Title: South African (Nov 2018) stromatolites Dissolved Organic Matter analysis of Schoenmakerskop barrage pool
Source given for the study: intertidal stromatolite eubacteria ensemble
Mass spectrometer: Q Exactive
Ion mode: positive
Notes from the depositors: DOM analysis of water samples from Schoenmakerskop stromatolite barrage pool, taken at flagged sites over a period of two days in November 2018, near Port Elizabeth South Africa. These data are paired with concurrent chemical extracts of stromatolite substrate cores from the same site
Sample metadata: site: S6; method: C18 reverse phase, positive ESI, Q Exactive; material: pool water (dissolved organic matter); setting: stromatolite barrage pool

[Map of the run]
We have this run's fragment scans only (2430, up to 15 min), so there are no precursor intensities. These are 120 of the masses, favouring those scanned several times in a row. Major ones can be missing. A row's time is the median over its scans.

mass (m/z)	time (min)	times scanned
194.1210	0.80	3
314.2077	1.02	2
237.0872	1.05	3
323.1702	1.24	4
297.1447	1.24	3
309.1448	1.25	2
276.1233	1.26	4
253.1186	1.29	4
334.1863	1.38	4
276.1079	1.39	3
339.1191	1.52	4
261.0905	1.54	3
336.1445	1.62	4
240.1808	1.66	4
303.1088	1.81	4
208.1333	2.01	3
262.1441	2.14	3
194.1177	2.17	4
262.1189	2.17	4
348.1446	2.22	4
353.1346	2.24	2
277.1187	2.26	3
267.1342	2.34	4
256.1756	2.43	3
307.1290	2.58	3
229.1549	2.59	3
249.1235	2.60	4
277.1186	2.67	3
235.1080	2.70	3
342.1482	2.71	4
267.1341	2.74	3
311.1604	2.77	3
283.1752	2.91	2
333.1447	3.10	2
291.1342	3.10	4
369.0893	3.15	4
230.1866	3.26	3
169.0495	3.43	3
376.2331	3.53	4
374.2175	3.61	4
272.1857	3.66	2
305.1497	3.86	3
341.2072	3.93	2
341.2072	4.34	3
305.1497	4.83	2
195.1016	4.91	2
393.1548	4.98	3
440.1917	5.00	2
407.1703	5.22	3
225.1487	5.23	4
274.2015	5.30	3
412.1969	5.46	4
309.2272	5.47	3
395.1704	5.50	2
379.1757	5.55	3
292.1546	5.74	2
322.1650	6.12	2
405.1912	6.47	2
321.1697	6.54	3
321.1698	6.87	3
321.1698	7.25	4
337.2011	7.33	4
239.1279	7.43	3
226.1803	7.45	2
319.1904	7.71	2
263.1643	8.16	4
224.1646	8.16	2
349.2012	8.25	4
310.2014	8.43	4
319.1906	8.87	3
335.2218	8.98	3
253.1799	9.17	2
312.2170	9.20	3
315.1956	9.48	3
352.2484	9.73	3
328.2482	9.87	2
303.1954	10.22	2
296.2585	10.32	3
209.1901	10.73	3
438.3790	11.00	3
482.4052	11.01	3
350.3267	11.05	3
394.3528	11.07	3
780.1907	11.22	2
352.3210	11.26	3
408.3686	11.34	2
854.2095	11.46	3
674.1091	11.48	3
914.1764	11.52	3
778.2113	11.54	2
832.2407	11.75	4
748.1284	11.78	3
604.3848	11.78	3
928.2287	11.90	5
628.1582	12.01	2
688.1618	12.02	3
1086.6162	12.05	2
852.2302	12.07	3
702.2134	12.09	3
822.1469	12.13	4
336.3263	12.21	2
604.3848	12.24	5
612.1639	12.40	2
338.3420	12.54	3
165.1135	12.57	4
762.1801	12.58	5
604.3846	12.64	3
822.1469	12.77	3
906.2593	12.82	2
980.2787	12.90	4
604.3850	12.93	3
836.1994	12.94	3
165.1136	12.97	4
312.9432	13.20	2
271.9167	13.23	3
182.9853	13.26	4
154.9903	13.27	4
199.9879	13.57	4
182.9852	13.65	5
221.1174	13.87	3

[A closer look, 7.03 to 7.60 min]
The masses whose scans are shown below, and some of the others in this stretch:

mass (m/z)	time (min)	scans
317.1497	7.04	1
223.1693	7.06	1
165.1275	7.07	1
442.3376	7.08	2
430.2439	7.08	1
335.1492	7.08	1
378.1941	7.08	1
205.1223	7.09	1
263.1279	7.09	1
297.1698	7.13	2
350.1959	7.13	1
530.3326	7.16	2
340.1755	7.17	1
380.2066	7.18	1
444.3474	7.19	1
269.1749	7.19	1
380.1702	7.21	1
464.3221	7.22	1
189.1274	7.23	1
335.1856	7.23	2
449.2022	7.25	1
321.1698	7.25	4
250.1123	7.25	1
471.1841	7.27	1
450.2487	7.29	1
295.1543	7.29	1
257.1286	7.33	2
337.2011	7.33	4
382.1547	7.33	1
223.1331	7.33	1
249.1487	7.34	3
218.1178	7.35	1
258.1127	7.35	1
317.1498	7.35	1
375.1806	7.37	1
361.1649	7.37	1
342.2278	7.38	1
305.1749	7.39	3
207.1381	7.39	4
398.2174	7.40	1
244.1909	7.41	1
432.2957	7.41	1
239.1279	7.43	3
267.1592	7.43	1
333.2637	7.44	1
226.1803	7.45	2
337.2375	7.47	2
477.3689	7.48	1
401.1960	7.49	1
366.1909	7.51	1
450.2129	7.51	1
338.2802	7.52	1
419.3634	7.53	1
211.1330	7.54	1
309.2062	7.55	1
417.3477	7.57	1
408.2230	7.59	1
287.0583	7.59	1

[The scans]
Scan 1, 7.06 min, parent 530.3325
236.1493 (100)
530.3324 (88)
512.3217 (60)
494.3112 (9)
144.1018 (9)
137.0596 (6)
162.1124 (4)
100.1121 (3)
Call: Best ion formula, uncertain: C27H48NO9+.
Peak assignments:
- 530.3324 C27H48NO9+ (precursor)
- 512.3217 C27H46NO8+ (H2O lost)
- 494.3112 C27H44NO7+ (2 H2O lost)
- 236.1493 C10H22NO5+
- 144.1018 C7H14NO2+
- 137.0596 C8H9O2+

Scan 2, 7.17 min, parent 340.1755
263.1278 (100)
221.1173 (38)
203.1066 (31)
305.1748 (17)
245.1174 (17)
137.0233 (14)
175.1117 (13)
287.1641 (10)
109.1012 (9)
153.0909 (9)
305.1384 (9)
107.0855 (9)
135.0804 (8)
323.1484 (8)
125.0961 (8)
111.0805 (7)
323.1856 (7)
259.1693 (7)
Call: Ion C17H26NO6+, likely [M+NH4]+ of C17H22O6; structure open.
Peak assignments:
- 323.1484 C17H23O6+ (NH3 lost)
- 305.1384 C17H21O5+ (H2O + NH3 lost)
- 263.1278 C15H19O4+ (C2H7NO2 lost)
- 245.1174 C15H17O3+
- 221.1173 C13H17O3+
- 203.1066 C13H15O2+
- 175.1117 C12H15O+
- 153.0909 C9H13O2+
- 137.0233 C7H5O3+
- 135.0804 C9H11O+
- 125.0961 C8H13O+
- 111.0805 C7H11O+
- 109.1012 C8H13+
- 107.0855 C8H11+

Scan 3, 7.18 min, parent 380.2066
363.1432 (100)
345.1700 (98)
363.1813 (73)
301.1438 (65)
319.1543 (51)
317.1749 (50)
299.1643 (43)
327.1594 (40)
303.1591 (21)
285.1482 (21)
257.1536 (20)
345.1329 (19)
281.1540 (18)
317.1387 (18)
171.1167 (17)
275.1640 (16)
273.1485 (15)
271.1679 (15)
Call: Ion C20H30NO6+, likely [M+NH4]+ of C20H26O6; structure open.
Peak assignments:
- 345.1700 C20H25O5+ (H2O + NH3 lost)
- 327.1594 C20H23O4+ (2 H2O + NH3 lost)
- 319.1543 C18H23O5+ (C2H7NO lost)
- 317.1749 C19H25O4+ (CH5NO2 lost)
- 317.1387 C18H21O5+
- 303.1591 C18H23O4+ (C2H7NO2 lost)
- 301.1438 C18H21O4+
- 299.1643 C19H23O3+
- 285.1482 C18H21O3+
- 281.1540 C19H21O2+
- 275.1640 C17H23O3+
- 273.1485 C17H21O3+
- 257.1536 C17H21O2+
- 171.1167 C13H15+

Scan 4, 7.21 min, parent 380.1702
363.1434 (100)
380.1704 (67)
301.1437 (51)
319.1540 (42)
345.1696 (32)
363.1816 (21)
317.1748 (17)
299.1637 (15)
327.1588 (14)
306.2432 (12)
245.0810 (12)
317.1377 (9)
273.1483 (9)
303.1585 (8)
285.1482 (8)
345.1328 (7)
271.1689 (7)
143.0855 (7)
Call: Ion C19H26NO7+, likely [M+NH4]+ of C19H22O7; structure open.
Peak assignments:
- 380.1704 C19H26NO7+ (precursor)
- 363.1434 C19H23O7+ (NH3 lost)
- 345.1328 C19H21O6+ (H2O + NH3 lost)
- 319.1540 C18H23O5+ (CH3NO2 lost)
- 317.1377 C18H21O5+ (CH5NO2 lost)
- 303.1585 C18H23O4+ (CH3NO3 lost)
- 301.1437 C18H21O4+ (CH5NO3 lost)
- 285.1482 C18H21O3+ (CH5NO4 lost)
- 273.1483 C17H21O3+
- 271.1689 C18H23O2+
- 245.0810 C14H13O4+
- 143.0855 C11H11+

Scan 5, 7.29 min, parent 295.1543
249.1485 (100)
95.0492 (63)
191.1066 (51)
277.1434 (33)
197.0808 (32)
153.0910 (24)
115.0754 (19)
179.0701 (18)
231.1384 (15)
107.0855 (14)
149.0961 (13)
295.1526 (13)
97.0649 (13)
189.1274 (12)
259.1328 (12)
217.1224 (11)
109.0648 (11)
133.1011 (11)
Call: Ion C16H23O5+, likely [M+H]+ of C16H22O5; structure open.
Ranked candidates for C16H22O5 [M+H]+:
- 0.10 CC1CCC2C3(CC3)C(=O)OC3OC4(C)CCC1C32OO4
- 0.04 C=C1C(=O)OC2OC3(C)CCC4C(C)CCC1(C)C24OO3
- 0.04 CC1=C(C=O)OC2OC3(C)CCC4C(C)CCC1C24OO3
- 0.82 none of these
Peak assignments:
- 295.1526 C16H23O5+ (precursor)
- 277.1434 C16H21O4+ (H2O lost)
- 259.1328 C16H19O3+ (2 H2O lost)
- 249.1485 C15H21O3+ (CH2O2 lost)
- 231.1384 C15H19O2+ (CH2O2 + H2O lost)
- 217.1224 C14H17O2+ (C2H6O3 lost)
- 197.0808 C10H13O4+ (C6H10O lost)
- 191.1066 C12H15O2+
- 189.1274 C13H17O+
- 179.0701 C10H11O3+
- 153.0910 C9H13O2+
- 149.0961 C10H13O+
- 133.1011 C10H13+
- 115.0754 C6H11O2+
- 109.0648 C7H9O+
- 107.0855 C8H11+
- 97.0649 C6H9O+
- 95.0492 C6H7O+

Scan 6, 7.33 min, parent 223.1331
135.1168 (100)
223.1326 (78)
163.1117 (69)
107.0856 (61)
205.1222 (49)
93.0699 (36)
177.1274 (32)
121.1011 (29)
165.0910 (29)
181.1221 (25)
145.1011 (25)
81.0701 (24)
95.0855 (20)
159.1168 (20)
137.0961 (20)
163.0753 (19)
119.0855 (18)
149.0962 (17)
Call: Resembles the [M+H-H2O]+ spectrum of 2-(6-hydroxy-6-methyloctyl)-2H-furan-5-one (CCC(C)(O)CCCCCC1C=CC(=O)O1, m/z 209.1536); the precursor differs by +O -H2. Ion formula C13H19O3+. The formula is firmer than the structure.
Peak assignments:
- 223.1326 C13H19O3+ (precursor)
- 205.1222 C13H17O2+ (H2O lost)
- 177.1274 C12H17O+ (CH2O2 lost)
- 163.1117 C11H15O+ (C2H4O2 lost)
- 163.0753 C10H11O2+ (C3H8O lost)
- 149.0962 C10H13O+ (C3H6O2 lost)
- 145.1011 C11H13+ (C2H6O3 lost)
- 137.0961 C9H13O+ (C4H6O2 lost)
- 135.1168 C10H15+ (C3H4O3 lost)
- 119.0855 C9H11+
- 107.0856 C8H11+
- 95.0855 C7H11+
- 93.0699 C7H9+
- 81.0701 C6H9+

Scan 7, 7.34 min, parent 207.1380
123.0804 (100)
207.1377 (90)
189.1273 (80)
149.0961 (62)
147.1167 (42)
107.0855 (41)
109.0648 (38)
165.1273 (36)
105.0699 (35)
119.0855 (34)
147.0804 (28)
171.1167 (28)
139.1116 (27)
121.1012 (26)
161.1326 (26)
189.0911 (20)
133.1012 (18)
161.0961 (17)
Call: Composition C13H19O2+; not identified further.
Peak assignments:
- 207.1377 C13H19O2+ (precursor)
- 189.1273 C13H17O+ (H2O lost)
- 171.1167 C13H15+ (2 H2O lost)
- 165.1273 C11H17O+ (C2H2O lost)
- 161.1326 C12H17+ (CH2O2 lost)
- 161.0961 C11H13O+ (C2H6O lost)
- 149.0961 C10H13O+ (C3H6O lost)
- 147.1167 C11H15+ (C2H4O2 lost)
- 147.0804 C10H11O+ (C3H8O lost)
- 139.1116 C9H15O+ (C4H4O lost)
- 133.1012 C10H13+ (C3H6O2 lost)
- 119.0855 C9H11+ (C4H8O2 lost)
- 109.0648 C7H9O+ (C6H10O lost)
- 107.0855 C8H11+
- 105.0699 C8H9+

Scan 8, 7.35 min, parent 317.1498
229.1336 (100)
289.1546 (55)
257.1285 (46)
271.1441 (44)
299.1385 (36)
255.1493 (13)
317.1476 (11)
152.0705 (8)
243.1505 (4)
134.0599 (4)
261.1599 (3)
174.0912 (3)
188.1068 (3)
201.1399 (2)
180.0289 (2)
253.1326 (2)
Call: Ion C17H21N2O4+, likely [M+H]+ of C17H20N2O4; structure open.
Ranked candidates for C17H20N2O4 [M+H]+:
- 0.11 CCC1=C(C)C(=O)NC1=Cc1[nH]c(C=O)c(CCC(=O)O)c1C (in silico)
- 0.05 CCC1=C(C)C(=Cc2[nH]c(C=O)c(CCC(=O)O)c2C)NC1=O (in silico)
- 0.84 none of these
Peak assignments:
- 317.1476 C17H21N2O4+ (precursor)
- 299.1385 C17H19N2O3+ (H2O lost)
- 289.1546 C16H21N2O3+ (CO lost)
- 271.1441 C16H19N2O2+ (CH2O2 lost)
- 257.1285 C15H17N2O2+ (C2H4O2 lost)
- 255.1493 C16H19N2O+ (CH2O3 lost)
- 229.1336 C14H17N2O+ (C3H4O3 lost)
- 152.0705 C8H10NO2+

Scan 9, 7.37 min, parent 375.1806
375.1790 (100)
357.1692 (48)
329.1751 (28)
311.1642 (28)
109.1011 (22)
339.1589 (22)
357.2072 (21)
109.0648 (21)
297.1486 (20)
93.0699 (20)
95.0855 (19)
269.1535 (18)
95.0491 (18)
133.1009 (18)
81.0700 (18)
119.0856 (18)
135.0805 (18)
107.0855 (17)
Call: Composition C21H27O6+; not identified further.
Peak assignments:
- 375.1790 C21H27O6+ (precursor)
- 357.1692 C21H25O5+ (H2O lost)
- 339.1589 C21H23O4+ (2 H2O lost)
- 329.1751 C20H25O4+ (CH2O2 lost)
- 311.1642 C20H23O3+ (CH2O2 + H2O lost)
- 297.1486 C19H21O3+ (C2H6O3 lost)
- 269.1535 C18H21O2+
- 135.0805 C9H11O+
- 133.1009 C10H13+
- 119.0856 C9H11+
- 109.1011 C8H13+
- 109.0648 C7H9O+
- 107.0855 C8H11+
- 95.0855 C7H11+
- 95.0491 C6H7O+
- 93.0699 C7H9+
- 81.0700 C6H9+

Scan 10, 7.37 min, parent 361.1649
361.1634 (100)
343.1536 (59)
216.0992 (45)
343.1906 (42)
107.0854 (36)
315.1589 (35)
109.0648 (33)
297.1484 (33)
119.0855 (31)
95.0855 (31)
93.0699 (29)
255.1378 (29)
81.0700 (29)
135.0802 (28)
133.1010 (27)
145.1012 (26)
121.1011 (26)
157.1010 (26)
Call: Composition C20H25O6+; not identified further.
Peak assignments:
- 361.1634 C20H25O6+ (precursor)
- 343.1536 C20H23O5+ (H2O lost)
- 315.1589 C19H23O4+ (CH2O2 lost)
- 297.1484 C19H21O3+ (CH2O2 + H2O lost)
- 255.1378 C17H19O2+
- 157.1010 C12H13+
- 145.1012 C11H13+
- 135.0802 C9H11O+
- 133.1010 C10H13+
- 119.0855 C9H11+
- 109.0648 C7H9O+
- 107.0854 C8H11+
- 95.0855 C7H11+
- 93.0699 C7H9+
- 81.0700 C6H9+

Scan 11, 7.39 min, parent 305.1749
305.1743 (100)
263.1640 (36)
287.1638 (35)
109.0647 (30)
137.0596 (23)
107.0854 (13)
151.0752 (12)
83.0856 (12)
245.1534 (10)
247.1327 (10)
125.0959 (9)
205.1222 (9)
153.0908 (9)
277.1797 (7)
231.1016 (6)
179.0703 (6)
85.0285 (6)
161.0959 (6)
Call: Composition C18H25O4+; not identified further.
Peak assignments:
- 305.1743 C18H25O4+ (precursor)
- 287.1638 C18H23O3+ (H2O lost)
- 277.1797 C17H25O3+ (CO lost)
- 263.1640 C16H23O3+ (C2H2O lost)
- 247.1327 C15H19O3+ (C3H6O lost)
- 245.1534 C16H21O2+ (C2H4O2 lost)
- 231.1016 C14H15O3+ (C4H10O lost)
- 205.1222 C13H17O2+
- 179.0703 C10H11O3+
- 161.0959 C11H13O+
- 153.0908 C9H13O2+
- 151.0752 C9H11O2+
- 137.0596 C8H9O2+
- 125.0959 C8H13O+
- 109.0647 C7H9O+
- 107.0854 C8H11+
- 85.0285 C4H5O2+
- 83.0856 C6H11+

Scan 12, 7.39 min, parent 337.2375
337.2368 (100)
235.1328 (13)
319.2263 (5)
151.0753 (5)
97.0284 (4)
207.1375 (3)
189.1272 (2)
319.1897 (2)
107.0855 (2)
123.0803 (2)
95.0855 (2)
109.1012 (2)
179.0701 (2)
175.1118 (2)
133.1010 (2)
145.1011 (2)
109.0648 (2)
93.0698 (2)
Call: Composition C20H33O4+; not identified further.
Peak assignments:
- 337.2368 C20H33O4+ (precursor)
- 319.2263 C20H31O3+ (H2O lost)
- 235.1328 C14H19O3+
- 207.1375 C13H19O2+
- 189.1272 C13H17O+
- 179.0701 C10H11O3+
- 175.1118 C12H15O+
- 151.0753 C9H11O2+
- 145.1011 C11H13+
- 133.1010 C10H13+
- 109.1012 C8H13+
- 109.0648 C7H9O+
- 107.0855 C8H11+
- 97.0284 C5H5O2+
- 95.0855 C7H11+
- 93.0698 C7H9+

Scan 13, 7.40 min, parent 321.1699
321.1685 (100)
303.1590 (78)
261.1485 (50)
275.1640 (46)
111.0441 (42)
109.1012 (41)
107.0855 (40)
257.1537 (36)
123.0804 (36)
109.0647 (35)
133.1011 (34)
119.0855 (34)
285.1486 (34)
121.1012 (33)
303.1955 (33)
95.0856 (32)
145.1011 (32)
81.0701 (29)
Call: Composition C18H25O5+; not identified further.
Peak assignments:
- 321.1685 C18H25O5+ (precursor)
- 303.1590 C18H23O4+ (H2O lost)
- 285.1486 C18H21O3+ (2 H2O lost)
- 275.1640 C17H23O3+ (CH2O2 lost)
- 261.1485 C16H21O3+ (C2H4O2 lost)
- 257.1537 C17H21O2+ (CH2O2 + H2O lost)
- 145.1011 C11H13+
- 133.1011 C10H13+
- 119.0855 C9H11+
- 111.0441 C6H7O2+
- 109.1012 C8H13+
- 109.0647 C7H9O+
- 107.0855 C8H11+
- 95.0856 C7H11+
- 81.0701 C6H9+

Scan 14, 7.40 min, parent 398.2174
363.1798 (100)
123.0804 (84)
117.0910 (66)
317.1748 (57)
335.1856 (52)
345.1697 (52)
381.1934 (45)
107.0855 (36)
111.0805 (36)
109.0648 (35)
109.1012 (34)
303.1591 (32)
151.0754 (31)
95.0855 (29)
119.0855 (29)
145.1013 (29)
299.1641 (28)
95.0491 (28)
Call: Ion C20H32NO7+, likely [M+NH4]+ of C20H28O7; structure open.
Peak assignments:
- 363.1798 C20H27O6+ (H2O + NH3 lost)
- 345.1697 C20H25O5+ (2 H2O + NH3 lost)
- 335.1856 C19H27O5+ (CH5NO2 lost)
- 317.1748 C19H25O4+
- 303.1591 C18H23O4+
- 299.1641 C19H23O3+
- 151.0754 C9H11O2+
- 145.1013 C11H13+
- 119.0855 C9H11+
- 117.0910 C6H13O2+
- 111.0805 C7H11O+
- 109.1012 C8H13+
- 109.0648 C7H9O+
- 107.0855 C8H11+
- 95.0855 C7H11+
- 95.0491 C6H7O+

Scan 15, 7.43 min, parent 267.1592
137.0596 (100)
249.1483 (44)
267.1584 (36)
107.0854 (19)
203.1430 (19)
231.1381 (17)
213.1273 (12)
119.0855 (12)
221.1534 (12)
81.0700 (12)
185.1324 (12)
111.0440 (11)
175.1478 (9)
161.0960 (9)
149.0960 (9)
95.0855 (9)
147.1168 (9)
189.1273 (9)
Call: Composition C15H23O4+; not identified further.
Peak assignments:
- 267.1584 C15H23O4+ (precursor)
- 249.1483 C15H21O3+ (H2O lost)
- 231.1381 C15H19O2+ (2 H2O lost)
- 221.1534 C14H21O2+ (CH2O2 lost)
- 213.1273 C15H17O+ (3 H2O lost)
- 203.1430 C14H19O+ (CH2O2 + H2O lost)
- 189.1273 C13H17O+ (C2H6O3 lost)
- 185.1324 C14H17+
- 175.1478 C13H19+ (C2H4O4 lost)
- 161.0960 C11H13O+
- 149.0960 C10H13O+
- 147.1168 C11H15+
- 137.0596 C8H9O2+
- 119.0855 C9H11+
- 111.0440 C6H7O2+
- 107.0854 C8H11+
- 95.0855 C7H11+
- 81.0700 C6H9+

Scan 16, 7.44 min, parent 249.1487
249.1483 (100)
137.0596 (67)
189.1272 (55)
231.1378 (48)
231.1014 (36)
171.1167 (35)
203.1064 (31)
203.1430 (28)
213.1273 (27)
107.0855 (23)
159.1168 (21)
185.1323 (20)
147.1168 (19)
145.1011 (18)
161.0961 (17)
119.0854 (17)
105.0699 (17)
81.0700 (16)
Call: Composition C15H21O3+; not identified further.
Peak assignments:
- 249.1483 C15H21O3+ (precursor)
- 231.1378 C15H19O2+ (H2O lost)
- 213.1273 C15H17O+ (2 H2O lost)
- 203.1430 C14H19O+ (CH2O2 lost)
- 203.1064 C13H15O2+ (C2H6O lost)
- 189.1272 C13H17O+ (C2H4O2 lost)
- 185.1323 C14H17+ (CH2O2 + H2O lost)
- 171.1167 C13H15+ (C2H6O3 lost)
- 161.0961 C11H13O+ (C4H8O2 lost)
- 159.1168 C12H15+ (C3H6O3 lost)
- 147.1168 C11H15+
- 145.1011 C11H13+
- 137.0596 C8H9O2+
- 119.0854 C9H11+
- 107.0855 C8H11+
- 105.0699 C8H9+
- 81.0700 C6H9+

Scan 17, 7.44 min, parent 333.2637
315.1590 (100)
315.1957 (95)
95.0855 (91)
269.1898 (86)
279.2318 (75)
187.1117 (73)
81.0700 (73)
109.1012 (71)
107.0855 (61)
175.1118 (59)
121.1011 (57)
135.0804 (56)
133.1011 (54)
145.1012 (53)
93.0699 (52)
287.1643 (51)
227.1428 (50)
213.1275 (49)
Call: Best ion formula, uncertain: C18H37O5+. This scan alone may not settle the call.
Ranked candidates for C18H36O5 [M+H]+:
- 0.10 Isophloionolic acid, O=C(O)CCCCCCCC(O)C(O)CCCCCCCCO
- 0.90 none of these
Peak assignments:
- 279.2318 C18H31O2+ (3 H2O lost)
- 175.1118 C12H15O+
- 145.1012 C11H13+
- 135.0804 C9H11O+
- 133.1011 C10H13+
- 109.1012 C8H13+
- 107.0855 C8H11+
- 95.0855 C7H11+
- 93.0699 C7H9+
- 81.0700 C6H9+

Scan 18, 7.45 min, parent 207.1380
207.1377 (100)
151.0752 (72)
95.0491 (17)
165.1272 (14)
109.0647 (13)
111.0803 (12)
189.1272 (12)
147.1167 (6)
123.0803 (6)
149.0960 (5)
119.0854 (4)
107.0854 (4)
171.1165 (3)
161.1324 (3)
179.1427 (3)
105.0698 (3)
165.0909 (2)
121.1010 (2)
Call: Composition C13H19O2+; not identified further.
Peak assignments:
- 207.1377 C13H19O2+ (precursor)
- 189.1272 C13H17O+ (H2O lost)
- 165.1272 C11H17O+ (C2H2O lost)
- 151.0752 C9H11O2+ (C4H8 lost)
- 149.0960 C10H13O+ (C3H6O lost)
- 147.1167 C11H15+ (C2H4O2 lost)
- 119.0854 C9H11+ (C4H8O2 lost)
- 111.0803 C7H11O+ (C6H8O lost)
- 109.0647 C7H9O+ (C6H10O lost)
- 107.0854 C8H11+
- 95.0491 C6H7O+

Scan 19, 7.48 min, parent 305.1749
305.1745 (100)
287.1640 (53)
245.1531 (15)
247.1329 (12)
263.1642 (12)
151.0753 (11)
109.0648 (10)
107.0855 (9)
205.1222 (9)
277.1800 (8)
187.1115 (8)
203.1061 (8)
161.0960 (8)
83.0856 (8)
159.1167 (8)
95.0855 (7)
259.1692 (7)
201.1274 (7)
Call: Composition C18H25O4+; not identified further.
Peak assignments:
- 305.1745 C18H25O4+ (precursor)
- 287.1640 C18H23O3+ (H2O lost)
- 277.1800 C17H25O3+ (CO lost)
- 263.1642 C16H23O3+ (C2H2O lost)
- 259.1692 C17H23O2+ (CH2O2 lost)
- 247.1329 C15H19O3+ (C3H6O lost)
- 245.1531 C16H21O2+ (C2H4O2 lost)
- 205.1222 C13H17O2+
- 203.1061 C13H15O2+
- 201.1274 C14H17O+
- 187.1115 C13H15O+
- 161.0960 C11H13O+
- 159.1167 C12H15+
- 151.0753 C9H11O2+
- 109.0648 C7H9O+
- 107.0855 C8H11+
- 95.0855 C7H11+
- 83.0856 C6H11+

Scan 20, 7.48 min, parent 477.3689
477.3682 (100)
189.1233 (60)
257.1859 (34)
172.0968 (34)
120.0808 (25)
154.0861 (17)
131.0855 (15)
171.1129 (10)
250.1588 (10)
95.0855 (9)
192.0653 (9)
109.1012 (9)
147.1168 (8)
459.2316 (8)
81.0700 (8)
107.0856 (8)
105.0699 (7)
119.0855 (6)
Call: Ion C28H49N2O4+, likely [M+H]+ of C28H48N2O4; structure open.
Peak assignments:
- 477.3682 C28H49N2O4+ (precursor)
- 257.1859 C13H25N2O3+
- 250.1588 C18H20N+
- 192.0653 C10H10NO3+
- 189.1233 C8H17N2O3+
- 172.0968 C8H14NO3+
- 171.1129 C8H15N2O2+
- 154.0861 C8H12NO2+
- 147.1168 C11H15+
- 131.0855 C10H11+
- 120.0808 C8H10N+
- 119.0855 C9H11+
- 109.1012 C8H13+
- 107.0856 C8H11+
- 105.0699 C8H9+
- 95.0855 C7H11+
- 81.0700 C6H9+

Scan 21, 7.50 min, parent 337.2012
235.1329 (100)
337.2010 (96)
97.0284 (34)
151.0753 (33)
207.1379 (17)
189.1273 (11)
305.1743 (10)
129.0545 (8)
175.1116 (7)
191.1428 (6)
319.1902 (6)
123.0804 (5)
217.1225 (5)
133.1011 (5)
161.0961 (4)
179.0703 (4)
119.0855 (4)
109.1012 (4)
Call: Ion C19H29O5+, likely [M+H]+ of C19H28O5; structure open.
Peak assignments:
- 337.2010 C19H29O5+ (precursor)
- 319.1902 C19H27O4+ (H2O lost)
- 305.1743 C18H25O4+ (CH4O lost)
- 235.1329 C14H19O3+
- 217.1225 C14H17O2+
- 207.1379 C13H19O2+
- 191.1428 C13H19O+
- 189.1273 C13H17O+
- 179.0703 C10H11O3+
- 175.1116 C12H15O+
- 161.0961 C11H13O+
- 151.0753 C9H11O2+
- 133.1011 C10H13+
- 129.0545 C6H9O3+
- 119.0855 C9H11+
- 97.0284 C5H5O2+

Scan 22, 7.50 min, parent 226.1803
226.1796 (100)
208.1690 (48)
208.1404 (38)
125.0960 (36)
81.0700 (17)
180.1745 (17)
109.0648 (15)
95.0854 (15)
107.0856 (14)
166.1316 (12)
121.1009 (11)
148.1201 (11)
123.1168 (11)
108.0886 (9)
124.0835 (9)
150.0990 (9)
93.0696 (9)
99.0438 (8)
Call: Composition C13H24NO2+; not identified further.
Peak assignments:
- 226.1796 C13H24NO2+ (precursor)
- 208.1690 C13H22NO+ (H2O lost)
- 180.1745 C12H22N+ (CH2O2 lost)
- 125.0960 C8H13O+
- 123.1168 C9H15+
- 109.0648 C7H9O+
- 107.0856 C8H11+
- 99.0438 C5H7O2+
- 95.0854 C7H11+
- 93.0696 C7H9+
- 81.0700 C6H9+

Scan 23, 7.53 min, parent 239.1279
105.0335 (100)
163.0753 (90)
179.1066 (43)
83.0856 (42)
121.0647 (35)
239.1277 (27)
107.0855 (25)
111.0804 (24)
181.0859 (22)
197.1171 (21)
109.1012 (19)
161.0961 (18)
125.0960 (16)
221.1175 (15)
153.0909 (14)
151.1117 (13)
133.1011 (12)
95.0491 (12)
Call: Ion C13H19O4+, likely [M+H]+ of C13H18O4; structure open.
Peak assignments:
- 239.1277 C13H19O4+ (precursor)
- 221.1175 C13H17O3+ (H2O lost)
- 197.1171 C11H17O3+ (C2H2O lost)
- 181.0859 C10H13O3+ (C3H6O lost)
- 179.1066 C11H15O2+ (C2H4O2 lost)
- 163.0753 C10H11O2+ (C3H8O2 lost)
- 161.0961 C11H13O+ (C2H6O3 lost)
- 153.0909 C9H13O2+ (C4H6O2 lost)
- 151.1117 C10H15O+ (C3H4O3 lost)
- 133.1011 C10H13+
- 125.0960 C8H13O+
- 121.0647 C8H9O+
- 111.0804 C7H11O+
- 109.1012 C8H13+
- 107.0855 C8H11+
- 105.0335 C7H5O+
- 95.0491 C6H7O+
- 83.0856 C6H11+

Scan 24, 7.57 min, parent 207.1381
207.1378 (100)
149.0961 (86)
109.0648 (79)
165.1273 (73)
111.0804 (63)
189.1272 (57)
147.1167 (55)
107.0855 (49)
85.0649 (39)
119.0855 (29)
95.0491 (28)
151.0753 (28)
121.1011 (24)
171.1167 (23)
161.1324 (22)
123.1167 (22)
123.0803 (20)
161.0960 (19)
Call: Composition C13H19O2+; not identified further.
Peak assignments:
- 207.1378 C13H19O2+ (precursor)
- 189.1272 C13H17O+ (H2O lost)
- 171.1167 C13H15+ (2 H2O lost)
- 165.1273 C11H17O+ (C2H2O lost)
- 161.1324 C12H17+ (CH2O2 lost)
- 161.0960 C11H13O+ (C2H6O lost)
- 151.0753 C9H11O2+ (C4H8 lost)
- 149.0961 C10H13O+ (C3H6O lost)
- 147.1167 C11H15+ (C2H4O2 lost)
- 123.1167 C9H15+ (C4H4O2 lost)
- 119.0855 C9H11+ (C4H8O2 lost)
- 111.0804 C7H11O+ (C6H8O lost)
- 109.0648 C7H9O+ (C6H10O lost)
- 107.0855 C8H11+
- 95.0491 C6H7O+
- 85.0649 C5H9O+

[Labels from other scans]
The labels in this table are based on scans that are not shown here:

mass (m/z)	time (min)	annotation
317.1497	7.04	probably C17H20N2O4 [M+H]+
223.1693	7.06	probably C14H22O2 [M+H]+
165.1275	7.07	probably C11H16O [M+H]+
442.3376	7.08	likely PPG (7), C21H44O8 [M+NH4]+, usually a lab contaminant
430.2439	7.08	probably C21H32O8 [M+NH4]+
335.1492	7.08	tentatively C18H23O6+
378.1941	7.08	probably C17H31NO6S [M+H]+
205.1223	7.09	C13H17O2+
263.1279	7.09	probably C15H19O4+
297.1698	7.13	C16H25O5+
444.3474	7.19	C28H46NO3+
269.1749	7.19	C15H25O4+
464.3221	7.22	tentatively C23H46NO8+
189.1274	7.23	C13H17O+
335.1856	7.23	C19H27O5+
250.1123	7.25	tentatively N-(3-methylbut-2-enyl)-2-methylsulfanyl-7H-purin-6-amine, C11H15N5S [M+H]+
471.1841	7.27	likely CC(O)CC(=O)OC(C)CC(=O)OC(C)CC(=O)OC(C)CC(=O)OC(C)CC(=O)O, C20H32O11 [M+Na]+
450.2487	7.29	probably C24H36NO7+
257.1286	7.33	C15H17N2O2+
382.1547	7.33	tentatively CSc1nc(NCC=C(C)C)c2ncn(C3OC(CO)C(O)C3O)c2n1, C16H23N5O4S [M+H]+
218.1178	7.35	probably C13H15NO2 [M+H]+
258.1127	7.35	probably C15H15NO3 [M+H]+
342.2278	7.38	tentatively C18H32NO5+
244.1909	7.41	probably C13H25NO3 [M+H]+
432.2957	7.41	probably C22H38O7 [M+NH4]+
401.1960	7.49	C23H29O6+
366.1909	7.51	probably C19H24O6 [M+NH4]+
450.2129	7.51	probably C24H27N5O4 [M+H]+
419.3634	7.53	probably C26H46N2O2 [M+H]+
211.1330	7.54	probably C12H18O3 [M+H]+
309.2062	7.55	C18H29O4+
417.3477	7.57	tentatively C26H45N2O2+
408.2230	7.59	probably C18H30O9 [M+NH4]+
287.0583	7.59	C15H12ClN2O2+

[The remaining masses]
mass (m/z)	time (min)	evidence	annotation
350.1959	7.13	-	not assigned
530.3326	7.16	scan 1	tentatively C27H48NO9+
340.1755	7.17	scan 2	probably C17H22O6 [M+NH4]+
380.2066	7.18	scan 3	probably C20H26O6 [M+NH4]+
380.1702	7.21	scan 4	probably C19H22O7 [M+NH4]+
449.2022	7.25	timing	probably [M+H]+ of the molecule that gives 471.1841 (C20H32O11)
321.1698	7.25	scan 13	C18H25O5+
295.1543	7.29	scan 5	probably C16H22O5 [M+H]+
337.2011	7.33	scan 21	probably C19H28O5 [M+H]+
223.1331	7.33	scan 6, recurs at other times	C13H19O3+ (perhaps background, or a peak's tail)
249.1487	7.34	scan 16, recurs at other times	C15H21O3+ (perhaps background, or a peak's tail)
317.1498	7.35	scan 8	probably C17H20N2O4 [M+H]+
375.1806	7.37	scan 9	C21H27O6+
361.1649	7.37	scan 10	C20H25O6+
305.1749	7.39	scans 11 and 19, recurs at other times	C18H25O4+ (perhaps background, or a peak's tail)
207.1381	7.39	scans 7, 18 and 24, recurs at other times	C13H19O2+ (perhaps background, or a peak's tail)
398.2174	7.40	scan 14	probably C20H28O7 [M+NH4]+
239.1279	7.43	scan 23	probably C13H18O4 [M+H]+
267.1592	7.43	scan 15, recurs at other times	C15H23O4+ (perhaps background, or a peak's tail)
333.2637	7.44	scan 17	tentatively C18H37O5+
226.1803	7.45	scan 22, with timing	probably [M+H-H2O]+ of the molecule that gives 244.1909 (C13H25NO3)
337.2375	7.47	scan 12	C20H33O4+
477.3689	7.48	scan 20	probably C28H48N2O4 [M+H]+
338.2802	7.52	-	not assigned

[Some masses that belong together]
- At 7.27 min, 2 masses probably come from one molecule, likely CC(O)CC(=O)OC(C)CC(=O)OC(C)CC(=O)OC(C)CC(=O)OC(C)CC(=O)O (C20H32O11): 471.1841 [M+Na]+ and 449.2022 [M+H]+.
- At 7.41 min, 2 masses probably come from one molecule, C13H25NO3: 244.1909 [M+H]+ and 226.1803 [M+H-H2O]+.